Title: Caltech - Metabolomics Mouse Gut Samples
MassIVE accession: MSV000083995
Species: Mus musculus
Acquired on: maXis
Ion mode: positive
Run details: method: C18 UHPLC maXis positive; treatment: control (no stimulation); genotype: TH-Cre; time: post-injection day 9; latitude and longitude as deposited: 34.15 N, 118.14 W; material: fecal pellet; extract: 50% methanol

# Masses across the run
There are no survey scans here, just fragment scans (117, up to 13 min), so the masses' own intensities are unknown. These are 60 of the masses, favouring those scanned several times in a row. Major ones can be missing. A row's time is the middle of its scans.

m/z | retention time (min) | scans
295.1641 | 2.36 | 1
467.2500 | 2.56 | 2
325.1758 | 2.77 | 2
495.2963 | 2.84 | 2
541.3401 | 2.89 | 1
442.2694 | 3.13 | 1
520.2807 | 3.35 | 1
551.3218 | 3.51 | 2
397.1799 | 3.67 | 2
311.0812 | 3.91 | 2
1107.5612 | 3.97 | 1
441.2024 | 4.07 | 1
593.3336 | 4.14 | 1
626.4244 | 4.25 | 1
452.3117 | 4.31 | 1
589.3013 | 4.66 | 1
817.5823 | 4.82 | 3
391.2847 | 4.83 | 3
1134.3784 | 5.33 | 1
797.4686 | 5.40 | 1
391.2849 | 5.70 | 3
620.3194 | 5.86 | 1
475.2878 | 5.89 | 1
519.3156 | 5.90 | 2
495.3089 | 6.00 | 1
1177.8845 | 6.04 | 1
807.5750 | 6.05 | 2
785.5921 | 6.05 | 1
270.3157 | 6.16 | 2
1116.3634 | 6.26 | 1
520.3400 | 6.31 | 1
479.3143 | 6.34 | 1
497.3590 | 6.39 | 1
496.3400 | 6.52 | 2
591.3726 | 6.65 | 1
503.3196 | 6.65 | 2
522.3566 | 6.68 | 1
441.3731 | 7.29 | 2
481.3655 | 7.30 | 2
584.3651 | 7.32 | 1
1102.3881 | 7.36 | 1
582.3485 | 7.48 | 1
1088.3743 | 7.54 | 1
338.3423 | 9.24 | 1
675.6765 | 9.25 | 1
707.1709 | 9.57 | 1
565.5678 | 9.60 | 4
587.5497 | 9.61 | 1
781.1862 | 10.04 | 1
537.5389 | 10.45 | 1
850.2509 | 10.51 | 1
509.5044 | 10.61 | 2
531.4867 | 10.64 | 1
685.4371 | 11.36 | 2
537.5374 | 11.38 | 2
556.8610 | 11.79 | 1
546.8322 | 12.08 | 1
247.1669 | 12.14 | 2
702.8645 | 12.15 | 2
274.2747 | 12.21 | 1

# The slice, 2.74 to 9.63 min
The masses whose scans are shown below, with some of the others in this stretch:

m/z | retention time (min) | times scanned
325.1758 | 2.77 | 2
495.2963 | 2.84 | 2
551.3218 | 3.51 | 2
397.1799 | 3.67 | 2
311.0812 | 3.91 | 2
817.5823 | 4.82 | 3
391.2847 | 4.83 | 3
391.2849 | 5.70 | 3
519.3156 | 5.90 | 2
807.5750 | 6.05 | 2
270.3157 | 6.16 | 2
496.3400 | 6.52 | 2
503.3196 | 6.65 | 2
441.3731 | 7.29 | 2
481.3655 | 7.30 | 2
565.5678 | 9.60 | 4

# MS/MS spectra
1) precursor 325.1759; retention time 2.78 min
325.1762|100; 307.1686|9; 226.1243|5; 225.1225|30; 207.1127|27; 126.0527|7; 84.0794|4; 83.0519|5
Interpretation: C16H25N2O5+; most likely C16H24N2O5 as [M+H]+. No structure assigned. This scan alone may not settle the call. Estimated probability 0.73.
Ranked candidates for C16H24N2O5 [M+H]+:
Z-DAP(BOC)-OL, CC(C)(C)OC(=O)NCC(CO)NC(=O)OCc1ccccc1 0.09
CC(C)(C)OC(=O)NC(CO)CNC(=O)OCc1ccccc1 0.06
none of these 0.85
Assigned peaks:
207.1127 C11H15N2O2+
225.1225 C11H17N2O3+
325.1762 C16H25N2O5+ precursor

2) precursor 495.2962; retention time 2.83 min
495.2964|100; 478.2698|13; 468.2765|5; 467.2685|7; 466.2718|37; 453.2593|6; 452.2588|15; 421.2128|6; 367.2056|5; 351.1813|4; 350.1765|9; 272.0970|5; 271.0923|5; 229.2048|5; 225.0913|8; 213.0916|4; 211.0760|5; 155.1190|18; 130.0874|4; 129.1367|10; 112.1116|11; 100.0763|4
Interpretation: C28H39N4O4+; most likely C28H38N4O4 as [M+H]+. No structure assigned.

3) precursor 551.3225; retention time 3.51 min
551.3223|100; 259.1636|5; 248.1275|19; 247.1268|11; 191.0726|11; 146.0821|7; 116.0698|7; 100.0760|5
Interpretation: Ion formula probably C31H43N4O5+. This scan alone may not settle the call. Estimated probability 0.80.
Assigned peaks:
100.0760 C5H10NO+
116.0698 C5H10NO2+
191.0726 C14H9N+•
248.1275 C14H18NO3+
551.3223 C31H43N4O5+ precursor

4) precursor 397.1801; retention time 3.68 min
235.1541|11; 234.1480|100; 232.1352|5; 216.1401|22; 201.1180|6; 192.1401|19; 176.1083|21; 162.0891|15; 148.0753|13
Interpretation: Ion formula probably C19H29N2O5S+. Estimated probability 0.81. Likely class: Carboxylic acids and derivatives.
Assigned peaks:
148.0753 C9H10NO+
234.1480 C14H20NO2+

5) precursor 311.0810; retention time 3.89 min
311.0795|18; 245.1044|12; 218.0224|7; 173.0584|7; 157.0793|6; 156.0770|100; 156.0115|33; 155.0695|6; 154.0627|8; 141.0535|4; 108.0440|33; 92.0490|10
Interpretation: Likely Sulfadimethoxine, COc1cc(NS(=O)(=O)c2ccc(N)cc2)nc(OC)n1 (C12H14N4O4S, [M+H]+). Estimated probability 0.79. Likely class: Benzene and substituted derivatives.
Ranked candidates for C12H14N4O4S [M+H]+:
Sulfadimethoxine, COc1cc(NS(=O)(=O)c2ccc(N)cc2)nc(OC)n1 0.79
sulphamoprine, COc1cc(OC)nc(NS(=O)(=O)c2ccc(N)cc2)n1 0.09
Sulfadoxine, COc1ncnc(NS(=O)(=O)c2ccc(N)cc2)c1OC 0.05
none of these 0.07
Assigned peaks:
92.0490 C6H6N+ from *c1ccc(N)cc1
108.0440 C6H6NO+
155.0695 C8H11O3+
156.0115 C6H6NO2S+ from *S(=O)(=O)c1ccc(N)cc1
156.0770 C6H10N3O2+ from *Nc1cc(OC)nc(OC)n1
218.0224 C6H8N3O4S+ from *S(=O)(=O)Nc1cc(OC)nc(OC)n1
311.0795 C12H15N4O4S+ precursor

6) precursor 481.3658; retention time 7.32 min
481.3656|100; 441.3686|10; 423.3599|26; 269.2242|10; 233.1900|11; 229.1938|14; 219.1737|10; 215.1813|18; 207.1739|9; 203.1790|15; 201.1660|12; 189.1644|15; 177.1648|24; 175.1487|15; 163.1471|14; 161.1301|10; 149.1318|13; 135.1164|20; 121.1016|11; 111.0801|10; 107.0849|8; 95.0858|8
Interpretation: C30H50NaO3+; most likely C30H50O3 as [M+Na]+. No structure assigned. Estimated probability 0.83.
Assigned peaks:
95.0858 C7H11+
107.0849 C8H11+
111.0801 C7H11O+
121.1016 C9H13+
135.1164 C10H15+
149.1318 C11H17+
163.1471 C12H19+
175.1487 C13H19+
189.1644 C14H21+
203.1790 C15H23+
207.1739 C14H23O+
219.1737 C15H23O+
233.1900 C16H25O+
423.3599 C28H48NaO+ loss of C2H2O2
481.3656 C30H50NaO3+ precursor

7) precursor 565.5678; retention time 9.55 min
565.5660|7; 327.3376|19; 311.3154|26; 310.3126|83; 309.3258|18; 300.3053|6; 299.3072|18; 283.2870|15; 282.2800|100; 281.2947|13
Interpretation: [M+H]+ of C36H72N2O2; probably N-[2-(hexadecanoylamino)ethyl]octadecanamide, CCCCCCCCCCCCCCCCCC(=O)NCCNC(=O)CCCCCCCCCCCCCCC or a near isomer. Estimated probability 0.73. Likely class: Fatty Acyls.
Assigned peaks:
281.2947 C18H37N2+
282.2800 C18H36NO+
309.3258 C20H41N2+
327.3376 C20H43N2O+
565.5660 C36H73N2O2+ precursor

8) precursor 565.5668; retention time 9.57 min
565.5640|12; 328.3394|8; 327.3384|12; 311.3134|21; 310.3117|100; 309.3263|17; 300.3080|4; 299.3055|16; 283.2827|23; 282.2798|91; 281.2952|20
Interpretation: The ion is C36H73N2O2+.

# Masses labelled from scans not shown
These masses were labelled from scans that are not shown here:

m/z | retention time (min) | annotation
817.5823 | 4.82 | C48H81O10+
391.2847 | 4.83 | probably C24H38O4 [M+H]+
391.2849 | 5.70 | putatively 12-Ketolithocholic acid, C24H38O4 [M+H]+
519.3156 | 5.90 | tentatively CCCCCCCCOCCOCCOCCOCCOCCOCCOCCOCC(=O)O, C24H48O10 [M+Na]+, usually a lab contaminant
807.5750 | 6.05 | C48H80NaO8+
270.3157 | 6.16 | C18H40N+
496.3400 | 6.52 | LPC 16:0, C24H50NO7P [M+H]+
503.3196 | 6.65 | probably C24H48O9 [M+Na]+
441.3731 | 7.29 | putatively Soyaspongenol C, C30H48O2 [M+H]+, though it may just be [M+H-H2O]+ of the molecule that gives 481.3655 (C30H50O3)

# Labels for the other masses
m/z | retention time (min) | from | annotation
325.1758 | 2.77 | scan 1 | probably C16H24N2O5 [M+H]+
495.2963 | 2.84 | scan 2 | probably C28H38N4O4 [M+H]+
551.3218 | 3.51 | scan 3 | tentatively C31H43N4O5+
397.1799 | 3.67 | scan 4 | tentatively C19H29N2O5S+
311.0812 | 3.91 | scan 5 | likely Sulfadimethoxine, C12H14N4O4S [M+H]+, often an added standard
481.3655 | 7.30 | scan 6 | probably C30H50O3 [M+Na]+
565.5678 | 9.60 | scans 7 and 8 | likely N-[2-(hexadecanoylamino)ethyl]octadecanamide or an isomer, C36H72N2O2 [M+H]+, usually a lab contaminant